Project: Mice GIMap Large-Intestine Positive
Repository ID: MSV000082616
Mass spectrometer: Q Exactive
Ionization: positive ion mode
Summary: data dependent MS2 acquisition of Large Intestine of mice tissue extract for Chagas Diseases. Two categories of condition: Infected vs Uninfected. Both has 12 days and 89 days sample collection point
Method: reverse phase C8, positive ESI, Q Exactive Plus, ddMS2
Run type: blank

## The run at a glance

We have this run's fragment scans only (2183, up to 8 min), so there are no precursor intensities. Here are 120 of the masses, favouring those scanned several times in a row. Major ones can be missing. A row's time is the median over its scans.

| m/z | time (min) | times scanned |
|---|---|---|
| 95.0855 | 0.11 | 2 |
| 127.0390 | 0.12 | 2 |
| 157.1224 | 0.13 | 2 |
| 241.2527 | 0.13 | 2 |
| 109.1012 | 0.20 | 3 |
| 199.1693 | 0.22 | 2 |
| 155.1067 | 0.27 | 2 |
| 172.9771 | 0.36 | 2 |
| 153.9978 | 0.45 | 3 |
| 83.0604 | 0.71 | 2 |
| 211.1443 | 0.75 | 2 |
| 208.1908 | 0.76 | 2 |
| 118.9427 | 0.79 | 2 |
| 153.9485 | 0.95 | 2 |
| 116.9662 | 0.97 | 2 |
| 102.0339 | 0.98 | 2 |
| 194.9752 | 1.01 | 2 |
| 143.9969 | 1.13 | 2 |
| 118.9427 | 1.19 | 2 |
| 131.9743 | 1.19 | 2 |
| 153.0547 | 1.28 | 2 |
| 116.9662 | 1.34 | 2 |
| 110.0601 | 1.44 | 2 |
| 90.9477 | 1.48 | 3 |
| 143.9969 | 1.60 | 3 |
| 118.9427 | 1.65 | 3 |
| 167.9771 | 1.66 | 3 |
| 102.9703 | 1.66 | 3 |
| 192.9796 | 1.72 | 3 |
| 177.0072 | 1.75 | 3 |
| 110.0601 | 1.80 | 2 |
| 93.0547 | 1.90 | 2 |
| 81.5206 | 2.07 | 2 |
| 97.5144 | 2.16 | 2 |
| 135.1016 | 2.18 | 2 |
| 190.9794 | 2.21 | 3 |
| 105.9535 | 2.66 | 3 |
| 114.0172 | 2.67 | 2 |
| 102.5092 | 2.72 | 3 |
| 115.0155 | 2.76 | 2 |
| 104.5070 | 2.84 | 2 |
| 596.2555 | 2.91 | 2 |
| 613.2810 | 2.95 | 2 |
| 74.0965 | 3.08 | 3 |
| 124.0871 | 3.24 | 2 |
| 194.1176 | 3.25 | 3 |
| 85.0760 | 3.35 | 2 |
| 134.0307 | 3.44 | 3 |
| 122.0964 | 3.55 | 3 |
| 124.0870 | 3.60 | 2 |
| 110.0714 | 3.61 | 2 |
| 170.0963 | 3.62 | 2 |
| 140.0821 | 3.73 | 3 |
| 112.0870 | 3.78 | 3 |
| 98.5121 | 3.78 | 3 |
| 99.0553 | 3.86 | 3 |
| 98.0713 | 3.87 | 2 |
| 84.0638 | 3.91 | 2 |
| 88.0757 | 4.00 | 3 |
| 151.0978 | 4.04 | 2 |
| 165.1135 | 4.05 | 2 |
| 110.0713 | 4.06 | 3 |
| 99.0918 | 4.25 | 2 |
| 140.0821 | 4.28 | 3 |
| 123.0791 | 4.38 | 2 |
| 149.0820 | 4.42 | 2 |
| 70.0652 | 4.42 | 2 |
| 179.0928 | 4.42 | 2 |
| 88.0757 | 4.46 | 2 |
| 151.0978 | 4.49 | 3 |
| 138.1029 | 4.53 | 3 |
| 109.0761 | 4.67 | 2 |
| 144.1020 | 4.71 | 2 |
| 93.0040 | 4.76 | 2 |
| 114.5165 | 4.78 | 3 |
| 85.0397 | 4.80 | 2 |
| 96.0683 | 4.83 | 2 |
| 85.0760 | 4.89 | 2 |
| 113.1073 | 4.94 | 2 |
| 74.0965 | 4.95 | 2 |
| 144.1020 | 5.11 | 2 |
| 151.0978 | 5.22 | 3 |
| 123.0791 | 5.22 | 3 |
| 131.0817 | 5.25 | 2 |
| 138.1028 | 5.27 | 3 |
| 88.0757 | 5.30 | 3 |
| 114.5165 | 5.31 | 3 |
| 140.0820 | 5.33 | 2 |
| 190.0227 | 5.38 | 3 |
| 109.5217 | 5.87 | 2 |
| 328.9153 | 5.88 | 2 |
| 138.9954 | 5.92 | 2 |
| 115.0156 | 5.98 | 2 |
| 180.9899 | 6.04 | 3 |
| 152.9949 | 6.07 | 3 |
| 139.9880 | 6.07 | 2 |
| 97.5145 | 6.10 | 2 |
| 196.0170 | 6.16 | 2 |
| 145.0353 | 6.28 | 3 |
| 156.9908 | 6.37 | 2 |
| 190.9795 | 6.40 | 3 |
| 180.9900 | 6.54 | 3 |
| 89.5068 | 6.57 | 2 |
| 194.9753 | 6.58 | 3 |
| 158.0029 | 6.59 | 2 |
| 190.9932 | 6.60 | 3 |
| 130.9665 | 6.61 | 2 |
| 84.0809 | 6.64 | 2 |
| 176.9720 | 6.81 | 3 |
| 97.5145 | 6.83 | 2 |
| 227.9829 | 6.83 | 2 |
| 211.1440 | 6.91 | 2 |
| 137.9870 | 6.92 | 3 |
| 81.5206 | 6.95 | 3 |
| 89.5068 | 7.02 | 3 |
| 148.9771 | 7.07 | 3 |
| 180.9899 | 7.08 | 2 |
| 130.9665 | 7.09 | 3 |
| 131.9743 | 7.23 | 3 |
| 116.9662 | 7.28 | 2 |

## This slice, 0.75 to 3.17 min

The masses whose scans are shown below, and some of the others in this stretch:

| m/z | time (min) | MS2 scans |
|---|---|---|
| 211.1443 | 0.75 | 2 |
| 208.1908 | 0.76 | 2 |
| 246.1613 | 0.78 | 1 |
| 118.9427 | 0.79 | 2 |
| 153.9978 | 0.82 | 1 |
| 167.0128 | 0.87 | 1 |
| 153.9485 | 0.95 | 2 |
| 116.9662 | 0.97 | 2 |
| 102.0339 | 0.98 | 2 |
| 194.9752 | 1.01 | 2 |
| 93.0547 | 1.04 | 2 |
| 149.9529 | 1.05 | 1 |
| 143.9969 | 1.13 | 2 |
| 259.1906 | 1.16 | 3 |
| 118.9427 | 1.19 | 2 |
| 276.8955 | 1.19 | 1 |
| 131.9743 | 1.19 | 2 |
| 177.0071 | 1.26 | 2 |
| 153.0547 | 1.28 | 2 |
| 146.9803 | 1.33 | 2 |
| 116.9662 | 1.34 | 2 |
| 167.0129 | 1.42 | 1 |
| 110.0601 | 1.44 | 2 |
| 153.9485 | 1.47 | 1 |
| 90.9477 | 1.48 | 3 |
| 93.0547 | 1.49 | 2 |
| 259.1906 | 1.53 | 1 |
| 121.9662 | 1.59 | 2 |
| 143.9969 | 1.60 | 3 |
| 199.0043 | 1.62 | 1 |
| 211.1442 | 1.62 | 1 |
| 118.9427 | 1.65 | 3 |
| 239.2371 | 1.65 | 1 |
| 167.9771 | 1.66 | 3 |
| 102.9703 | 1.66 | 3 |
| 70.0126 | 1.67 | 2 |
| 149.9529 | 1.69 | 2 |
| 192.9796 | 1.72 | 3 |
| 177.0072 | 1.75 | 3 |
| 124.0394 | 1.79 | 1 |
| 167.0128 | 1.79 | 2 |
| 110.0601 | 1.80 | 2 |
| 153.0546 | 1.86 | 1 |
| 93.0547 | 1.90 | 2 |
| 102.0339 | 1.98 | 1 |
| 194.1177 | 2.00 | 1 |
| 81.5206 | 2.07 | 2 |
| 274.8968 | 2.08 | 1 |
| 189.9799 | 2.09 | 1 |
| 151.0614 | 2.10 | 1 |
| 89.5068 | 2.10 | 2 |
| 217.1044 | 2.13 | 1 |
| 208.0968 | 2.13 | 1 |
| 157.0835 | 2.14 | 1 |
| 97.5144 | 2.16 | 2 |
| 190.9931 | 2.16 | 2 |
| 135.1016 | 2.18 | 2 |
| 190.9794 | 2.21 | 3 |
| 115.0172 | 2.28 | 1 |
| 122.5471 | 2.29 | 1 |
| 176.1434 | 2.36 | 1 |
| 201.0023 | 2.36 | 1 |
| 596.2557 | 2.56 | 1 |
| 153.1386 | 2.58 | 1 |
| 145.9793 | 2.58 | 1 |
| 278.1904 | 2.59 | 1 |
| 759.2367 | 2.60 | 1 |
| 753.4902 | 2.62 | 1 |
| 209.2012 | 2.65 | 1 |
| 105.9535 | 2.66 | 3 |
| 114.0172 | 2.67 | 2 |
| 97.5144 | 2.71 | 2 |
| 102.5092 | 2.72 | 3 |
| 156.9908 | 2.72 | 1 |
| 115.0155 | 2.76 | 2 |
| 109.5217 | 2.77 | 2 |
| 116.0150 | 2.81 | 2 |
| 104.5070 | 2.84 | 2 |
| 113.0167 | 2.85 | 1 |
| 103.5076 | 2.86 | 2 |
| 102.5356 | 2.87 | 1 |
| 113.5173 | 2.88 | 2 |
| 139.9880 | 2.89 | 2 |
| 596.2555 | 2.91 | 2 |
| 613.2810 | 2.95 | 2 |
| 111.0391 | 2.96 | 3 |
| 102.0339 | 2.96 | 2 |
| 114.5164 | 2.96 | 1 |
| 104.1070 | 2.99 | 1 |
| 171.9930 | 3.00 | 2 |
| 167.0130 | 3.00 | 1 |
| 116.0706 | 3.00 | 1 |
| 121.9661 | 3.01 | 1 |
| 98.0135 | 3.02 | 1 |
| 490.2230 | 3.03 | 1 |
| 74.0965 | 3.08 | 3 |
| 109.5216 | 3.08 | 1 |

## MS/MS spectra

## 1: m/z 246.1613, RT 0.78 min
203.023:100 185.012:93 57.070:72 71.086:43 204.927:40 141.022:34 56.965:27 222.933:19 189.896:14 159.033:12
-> Small ions: 71.086 C5H11+, 57.070 C4H9+.

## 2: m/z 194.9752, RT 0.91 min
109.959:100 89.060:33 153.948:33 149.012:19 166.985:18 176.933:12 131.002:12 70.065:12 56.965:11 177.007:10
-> Unknown.

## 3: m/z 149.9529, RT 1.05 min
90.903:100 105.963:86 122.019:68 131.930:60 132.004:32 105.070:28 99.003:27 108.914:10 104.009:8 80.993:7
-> Precursor loses CO2 to 105.963.

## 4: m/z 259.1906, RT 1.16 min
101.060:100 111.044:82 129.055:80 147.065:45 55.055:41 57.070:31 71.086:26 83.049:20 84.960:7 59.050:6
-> [M+H]+ of C14H26O4; probably Mono(2-ethylhexyl) adipate, CCCCC(CC)COC(=O)CCCCC(=O)O or a near isomer. Estimated probability 0.83.
Candidates for C14H26O4 [M+H]+, with the chance of each: Mono(2-ethylhexyl) adipate, CCCCC(CC)COC(=O)CCCCC(=O)O, p=33% | Diisobutyl adipate, CC(C)COC(=O)CCCCC(=O)OCC(C)C, p=4% | not listed, p=63%
Peak formulas, by exact mass: m/z 55.055 C4H7+ | m/z 57.070 C4H9+ | m/z 59.050 C3H7O+ | m/z 71.086 C5H11+ | m/z 83.049 C5H7O+ | m/z 101.060 C5H9O2+ | m/z 111.044 C6H7O2+ | m/z 129.055 C6H9O3+ | m/z 147.065 C6H11O4+

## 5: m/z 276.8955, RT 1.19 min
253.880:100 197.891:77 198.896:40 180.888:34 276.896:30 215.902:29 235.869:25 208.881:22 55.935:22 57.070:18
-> Likely inorganic or metal-containing ion. Estimated probability 0.80.

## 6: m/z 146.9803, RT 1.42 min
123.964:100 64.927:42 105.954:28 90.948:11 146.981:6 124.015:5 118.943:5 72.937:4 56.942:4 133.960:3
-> Likely inorganic or metal-containing ion. Estimated probability 0.80.

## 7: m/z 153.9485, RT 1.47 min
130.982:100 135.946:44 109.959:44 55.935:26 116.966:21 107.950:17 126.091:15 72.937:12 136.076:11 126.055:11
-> Precursor loses CO2 to 109.959.

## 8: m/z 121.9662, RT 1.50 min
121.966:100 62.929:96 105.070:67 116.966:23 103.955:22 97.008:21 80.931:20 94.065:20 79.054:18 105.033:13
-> Precursor loses H2O to 103.955.

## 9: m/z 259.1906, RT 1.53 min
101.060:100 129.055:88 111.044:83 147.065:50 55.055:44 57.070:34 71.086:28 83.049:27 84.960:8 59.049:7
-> [M+H]+ of C14H26O4; probably Mono(2-ethylhexyl) adipate, CCCCC(CC)COC(=O)CCCCC(=O)O or a near isomer. Estimated probability 0.83. Class: Fatty Acyls.
Candidates for C14H26O4 [M+H]+, with the chance of each: Mono(2-ethylhexyl) adipate, CCCCC(CC)COC(=O)CCCCC(=O)O, p=33% | Diisobutyl adipate, CC(C)COC(=O)CCCCC(=O)OCC(C)C, p=4% | not listed, p=63%
Peak formulas, by exact mass: m/z 55.055 C4H7+ | m/z 57.070 C4H9+ | m/z 59.049 C3H7O+ | m/z 71.086 C5H11+ | m/z 83.049 C5H7O+ | m/z 101.060 C5H9O2+ | m/z 111.044 C6H7O2+ | m/z 129.055 C6H9O3+ | m/z 147.065 C6H11O4+

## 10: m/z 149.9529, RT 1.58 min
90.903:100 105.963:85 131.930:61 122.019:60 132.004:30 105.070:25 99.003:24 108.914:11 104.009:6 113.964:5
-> Precursor loses CO2 to 105.963.

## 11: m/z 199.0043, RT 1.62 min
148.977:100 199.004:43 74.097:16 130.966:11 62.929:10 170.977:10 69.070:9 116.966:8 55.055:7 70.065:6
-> No confident match or formula.

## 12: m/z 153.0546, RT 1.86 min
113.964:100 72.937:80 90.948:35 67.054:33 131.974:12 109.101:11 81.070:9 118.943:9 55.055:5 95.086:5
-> Tentative composition C8H9O3+. This ion alone may not settle the call. Much of the strong signal is not assigned to this ion.

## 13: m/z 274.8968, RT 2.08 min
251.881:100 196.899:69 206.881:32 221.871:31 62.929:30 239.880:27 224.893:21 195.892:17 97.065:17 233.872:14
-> Likely inorganic or metal-containing ion. Estimated probability 0.80.

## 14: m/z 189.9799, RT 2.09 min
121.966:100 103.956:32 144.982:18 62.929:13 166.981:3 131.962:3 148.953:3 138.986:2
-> Likely inorganic or metal-containing ion. Estimated probability 0.80.

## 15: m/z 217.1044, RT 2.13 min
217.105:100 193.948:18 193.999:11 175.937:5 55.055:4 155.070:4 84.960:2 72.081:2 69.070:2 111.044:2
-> Tentative composition C8H18NaO5+. The call may need more than this one scan.

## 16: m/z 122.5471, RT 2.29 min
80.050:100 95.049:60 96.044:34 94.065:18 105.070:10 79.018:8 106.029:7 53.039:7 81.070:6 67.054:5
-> Not annotated.

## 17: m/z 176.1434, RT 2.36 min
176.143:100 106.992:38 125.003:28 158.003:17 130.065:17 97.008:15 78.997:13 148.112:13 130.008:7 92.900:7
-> Precursor loses C2H4 to 148.112. Small ions: 148.112 C10H14N+.

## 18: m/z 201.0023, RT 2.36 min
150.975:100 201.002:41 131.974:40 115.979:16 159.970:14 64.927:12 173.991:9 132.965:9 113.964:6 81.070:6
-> Likely inorganic or metal-containing ion. Estimated probability 0.65.

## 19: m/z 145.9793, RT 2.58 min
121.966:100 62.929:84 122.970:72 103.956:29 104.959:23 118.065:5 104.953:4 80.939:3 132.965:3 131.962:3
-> Likely inorganic or metal-containing ion. Estimated probability 0.80.

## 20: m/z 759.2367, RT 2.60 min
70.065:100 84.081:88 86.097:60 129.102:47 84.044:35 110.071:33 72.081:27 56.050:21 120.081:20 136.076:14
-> Small ions: 136.076 C8H10NO+, 129.102 C6H13N2O+, 120.081 C8H10N+, 110.071 C5H8N3+, 86.097 C5H12N+, 84.081 C5H10N+, 84.044 C4H6NO+, 72.081 C4H10N+, 70.065 C4H8N+, 56.050 C3H6N+. Candidate ion formulas, none certain: C35H43N4O11S2+ 0.08.

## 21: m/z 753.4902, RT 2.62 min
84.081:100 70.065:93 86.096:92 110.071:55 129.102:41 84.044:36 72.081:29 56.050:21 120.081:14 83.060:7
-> Small ions: 129.102 C6H13N2O+, 120.081 C8H10N+, 110.071 C5H8N3+, 86.096 C5H12N+, 84.081 C5H10N+, 84.044 C4H6NO+, 83.060 C4H7N2+, 72.081 C4H10N+, 70.065 C4H8N+, 56.050 C3H6N+.

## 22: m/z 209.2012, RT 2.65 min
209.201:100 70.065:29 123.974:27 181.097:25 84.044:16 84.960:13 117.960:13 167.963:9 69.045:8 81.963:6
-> Likely formula C13H24N2 ([M+H]+, ion C13H25N2+).

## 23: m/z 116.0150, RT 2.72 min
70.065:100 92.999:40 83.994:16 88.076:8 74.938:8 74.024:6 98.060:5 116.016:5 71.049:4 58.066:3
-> Unassigned.

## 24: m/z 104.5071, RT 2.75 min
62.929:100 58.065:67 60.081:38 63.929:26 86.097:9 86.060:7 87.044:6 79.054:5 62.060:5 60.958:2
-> No confident match or formula.

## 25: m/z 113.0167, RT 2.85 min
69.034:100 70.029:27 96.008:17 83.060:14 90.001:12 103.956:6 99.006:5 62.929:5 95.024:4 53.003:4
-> Unassigned.

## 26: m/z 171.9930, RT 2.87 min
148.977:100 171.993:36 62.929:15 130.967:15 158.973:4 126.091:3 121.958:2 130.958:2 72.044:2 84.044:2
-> Likely inorganic or metal-containing ion. Estimated probability 0.80.

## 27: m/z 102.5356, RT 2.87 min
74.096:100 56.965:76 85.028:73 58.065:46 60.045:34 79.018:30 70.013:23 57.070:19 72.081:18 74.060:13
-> No annotation.

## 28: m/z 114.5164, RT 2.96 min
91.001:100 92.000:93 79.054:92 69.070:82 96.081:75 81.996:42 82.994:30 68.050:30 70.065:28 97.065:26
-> Not annotated.

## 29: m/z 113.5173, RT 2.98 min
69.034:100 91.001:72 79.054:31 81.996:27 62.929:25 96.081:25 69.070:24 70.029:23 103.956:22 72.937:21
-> Unassigned.

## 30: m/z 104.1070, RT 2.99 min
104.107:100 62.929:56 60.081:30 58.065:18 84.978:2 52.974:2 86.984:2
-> The ion is C5H14NO+. May be an in-source fragment.

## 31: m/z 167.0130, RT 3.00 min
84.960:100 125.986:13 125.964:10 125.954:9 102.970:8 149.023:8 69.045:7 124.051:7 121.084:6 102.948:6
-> Likely inorganic or metal-containing ion. Estimated probability 0.80.

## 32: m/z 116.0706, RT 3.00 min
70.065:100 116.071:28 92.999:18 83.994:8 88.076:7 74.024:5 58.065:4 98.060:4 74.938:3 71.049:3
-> Likely Proline, O=C(O)C1CCCN1 (C5H9NO2, [M+H]+). Estimated probability 0.73. Class: Carboxylic acids and derivatives.
Candidates for C5H9NO2 [M+H]+, with the chance of each: Proline, O=C(O)C1CCCN1, p=73% | 2-(prop-1-enylamino)acetic acid, CC=CNCC(=O)O, p=5% | 2-iminopentanoic acid, CCCC(=N)C(=O)O, p=4% | not listed, p=18%
Peak formulas, by exact mass: m/z 58.065 C3H8N+ (loss of C2H2O2) | m/z 70.065 C4H8N+ pyrrolinium (proline/pyrrolidine immonium) | m/z 74.024 C2H4NO2+ (loss of C3H6) | m/z 88.076 C4H10NO+ (loss of CO) | m/z 116.071 C5H10NO2+ precursor

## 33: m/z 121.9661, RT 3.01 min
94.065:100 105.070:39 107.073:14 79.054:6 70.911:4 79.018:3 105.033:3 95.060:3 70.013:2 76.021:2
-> No confident match or formula.

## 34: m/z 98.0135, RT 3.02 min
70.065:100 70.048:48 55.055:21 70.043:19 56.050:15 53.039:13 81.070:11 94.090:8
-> No confident match or formula.

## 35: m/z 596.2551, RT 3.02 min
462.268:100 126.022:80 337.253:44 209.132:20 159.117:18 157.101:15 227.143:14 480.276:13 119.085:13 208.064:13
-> Tentative composition C26H46NO10S2+. Estimated probability 0.90. Class: Steroids and steroid derivatives.
Peak formulas, by exact mass: m/z 119.085 C9H11+ | m/z 126.022 C2H8NO3S+ | m/z 157.101 C12H13+ | m/z 159.117 C12H15+ | m/z 208.064 C7H14NO4S+ | m/z 209.132 C16H17+ | m/z 227.143 C16H19O+ | m/z 337.253 C24H33O+

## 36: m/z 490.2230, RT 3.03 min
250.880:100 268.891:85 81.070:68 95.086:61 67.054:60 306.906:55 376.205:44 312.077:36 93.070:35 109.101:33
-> Small ions: 109.101 C8H13+, 95.086 C7H11+, 93.070 C7H9+, 81.070 C6H9+, 67.054 C5H7+.

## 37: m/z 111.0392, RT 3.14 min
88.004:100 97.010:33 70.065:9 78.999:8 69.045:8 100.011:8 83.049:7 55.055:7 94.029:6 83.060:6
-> Unassigned.

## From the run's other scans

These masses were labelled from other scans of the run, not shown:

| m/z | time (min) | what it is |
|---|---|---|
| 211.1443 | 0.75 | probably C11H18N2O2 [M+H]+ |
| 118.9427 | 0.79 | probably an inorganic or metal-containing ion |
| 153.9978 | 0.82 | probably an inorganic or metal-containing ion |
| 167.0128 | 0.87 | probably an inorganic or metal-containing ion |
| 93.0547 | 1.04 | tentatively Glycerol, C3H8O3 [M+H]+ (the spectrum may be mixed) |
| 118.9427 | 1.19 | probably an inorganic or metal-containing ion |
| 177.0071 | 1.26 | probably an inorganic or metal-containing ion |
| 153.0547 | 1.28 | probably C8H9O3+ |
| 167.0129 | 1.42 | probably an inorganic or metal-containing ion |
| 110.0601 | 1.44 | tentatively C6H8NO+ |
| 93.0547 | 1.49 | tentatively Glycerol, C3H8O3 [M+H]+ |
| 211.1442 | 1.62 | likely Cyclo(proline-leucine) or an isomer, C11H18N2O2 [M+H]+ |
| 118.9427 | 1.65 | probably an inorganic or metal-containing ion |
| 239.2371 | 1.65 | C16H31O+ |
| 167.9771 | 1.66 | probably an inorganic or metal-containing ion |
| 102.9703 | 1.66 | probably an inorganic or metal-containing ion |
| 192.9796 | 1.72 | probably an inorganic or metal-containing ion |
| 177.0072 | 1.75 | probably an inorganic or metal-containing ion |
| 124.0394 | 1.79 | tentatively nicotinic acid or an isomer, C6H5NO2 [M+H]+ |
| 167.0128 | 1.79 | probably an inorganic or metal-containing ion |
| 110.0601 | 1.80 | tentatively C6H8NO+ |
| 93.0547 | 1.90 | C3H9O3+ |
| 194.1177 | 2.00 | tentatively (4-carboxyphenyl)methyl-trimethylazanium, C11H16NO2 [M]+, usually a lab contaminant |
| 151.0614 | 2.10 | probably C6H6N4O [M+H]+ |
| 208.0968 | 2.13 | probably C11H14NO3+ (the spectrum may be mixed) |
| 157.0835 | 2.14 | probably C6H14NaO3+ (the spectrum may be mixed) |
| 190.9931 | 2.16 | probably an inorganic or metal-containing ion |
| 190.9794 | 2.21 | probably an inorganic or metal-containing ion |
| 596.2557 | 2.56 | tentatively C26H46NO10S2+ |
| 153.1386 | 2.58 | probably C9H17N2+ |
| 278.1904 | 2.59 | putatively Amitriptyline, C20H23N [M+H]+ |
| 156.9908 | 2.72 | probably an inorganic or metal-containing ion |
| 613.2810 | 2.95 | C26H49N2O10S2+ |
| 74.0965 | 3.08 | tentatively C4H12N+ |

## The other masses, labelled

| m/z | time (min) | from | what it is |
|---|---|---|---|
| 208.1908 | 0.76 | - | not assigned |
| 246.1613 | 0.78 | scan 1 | not assigned |
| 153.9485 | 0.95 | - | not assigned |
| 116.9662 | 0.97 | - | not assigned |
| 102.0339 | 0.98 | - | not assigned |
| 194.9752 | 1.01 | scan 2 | not assigned |
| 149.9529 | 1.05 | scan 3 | not assigned |
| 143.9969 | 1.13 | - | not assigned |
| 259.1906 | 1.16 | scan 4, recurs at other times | likely Mono(2-ethylhexyl) adipate or an isomer, C14H26O4 [M+H]+, usually a lab contaminant (perhaps background, or a peak's tail) |
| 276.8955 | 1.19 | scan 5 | probably an inorganic or metal-containing ion |
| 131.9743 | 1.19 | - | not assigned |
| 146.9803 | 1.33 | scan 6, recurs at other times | probably an inorganic or metal-containing ion (perhaps background, or a peak's tail) |
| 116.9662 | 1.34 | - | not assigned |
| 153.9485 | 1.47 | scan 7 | not assigned |
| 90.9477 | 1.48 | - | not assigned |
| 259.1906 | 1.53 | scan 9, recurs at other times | likely Mono(2-ethylhexyl) adipate or an isomer, C14H26O4 [M+H]+, usually a lab contaminant (perhaps background, or a peak's tail) |
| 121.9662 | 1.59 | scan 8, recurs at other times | not assigned (perhaps background, or a peak's tail) |
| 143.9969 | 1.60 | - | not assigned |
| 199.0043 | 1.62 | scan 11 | not assigned |
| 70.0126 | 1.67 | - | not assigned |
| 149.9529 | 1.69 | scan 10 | not assigned |
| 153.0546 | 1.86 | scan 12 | tentatively C8H9O3+ (the spectrum may be mixed) |
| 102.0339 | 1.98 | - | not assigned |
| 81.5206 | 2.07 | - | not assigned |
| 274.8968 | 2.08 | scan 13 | probably an inorganic or metal-containing ion |
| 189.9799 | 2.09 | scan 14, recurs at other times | probably an inorganic or metal-containing ion (perhaps background, or a peak's tail) |
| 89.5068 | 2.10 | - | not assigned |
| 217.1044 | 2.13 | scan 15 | tentatively C8H18NaO5+ |
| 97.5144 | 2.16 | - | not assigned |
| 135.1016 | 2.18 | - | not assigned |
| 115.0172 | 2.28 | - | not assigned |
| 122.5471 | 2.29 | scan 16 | not assigned |
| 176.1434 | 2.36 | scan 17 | not assigned |
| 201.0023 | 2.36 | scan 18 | probably an inorganic or metal-containing ion |
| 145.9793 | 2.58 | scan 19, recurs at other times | probably an inorganic or metal-containing ion (perhaps background, or a peak's tail) |
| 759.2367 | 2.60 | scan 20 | not assigned |
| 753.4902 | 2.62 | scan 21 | not assigned |
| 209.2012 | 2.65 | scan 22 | probably C13H24N2 [M+H]+ |
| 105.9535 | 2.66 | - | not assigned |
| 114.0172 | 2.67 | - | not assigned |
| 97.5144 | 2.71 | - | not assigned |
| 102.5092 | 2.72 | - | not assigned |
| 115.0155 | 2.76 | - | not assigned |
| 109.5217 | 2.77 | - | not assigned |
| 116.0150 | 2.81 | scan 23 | not assigned |
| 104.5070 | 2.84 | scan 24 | not assigned |
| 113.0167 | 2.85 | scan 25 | not assigned |
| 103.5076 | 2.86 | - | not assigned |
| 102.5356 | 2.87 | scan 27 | not assigned |
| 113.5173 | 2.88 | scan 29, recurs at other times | not assigned (perhaps background, or a peak's tail) |
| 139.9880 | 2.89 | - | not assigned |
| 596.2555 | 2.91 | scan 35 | tentatively C26H46NO10S2+ |
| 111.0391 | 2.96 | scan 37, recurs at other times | not assigned (perhaps background, or a peak's tail) |
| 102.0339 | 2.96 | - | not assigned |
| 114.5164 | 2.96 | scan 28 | not assigned |
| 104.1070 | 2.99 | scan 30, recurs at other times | probably C5H14NO+ (perhaps background, or a peak's tail) |
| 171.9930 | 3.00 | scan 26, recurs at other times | probably an inorganic or metal-containing ion (perhaps background, or a peak's tail) |
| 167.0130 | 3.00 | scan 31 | probably an inorganic or metal-containing ion |
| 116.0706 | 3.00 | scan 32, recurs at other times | likely Proline, C5H9NO2 [M+H]+ (perhaps background, or a peak's tail) |
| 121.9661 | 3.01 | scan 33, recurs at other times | not assigned (perhaps background, or a peak's tail) |
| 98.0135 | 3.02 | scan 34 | not assigned |
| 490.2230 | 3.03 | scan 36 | not assigned |
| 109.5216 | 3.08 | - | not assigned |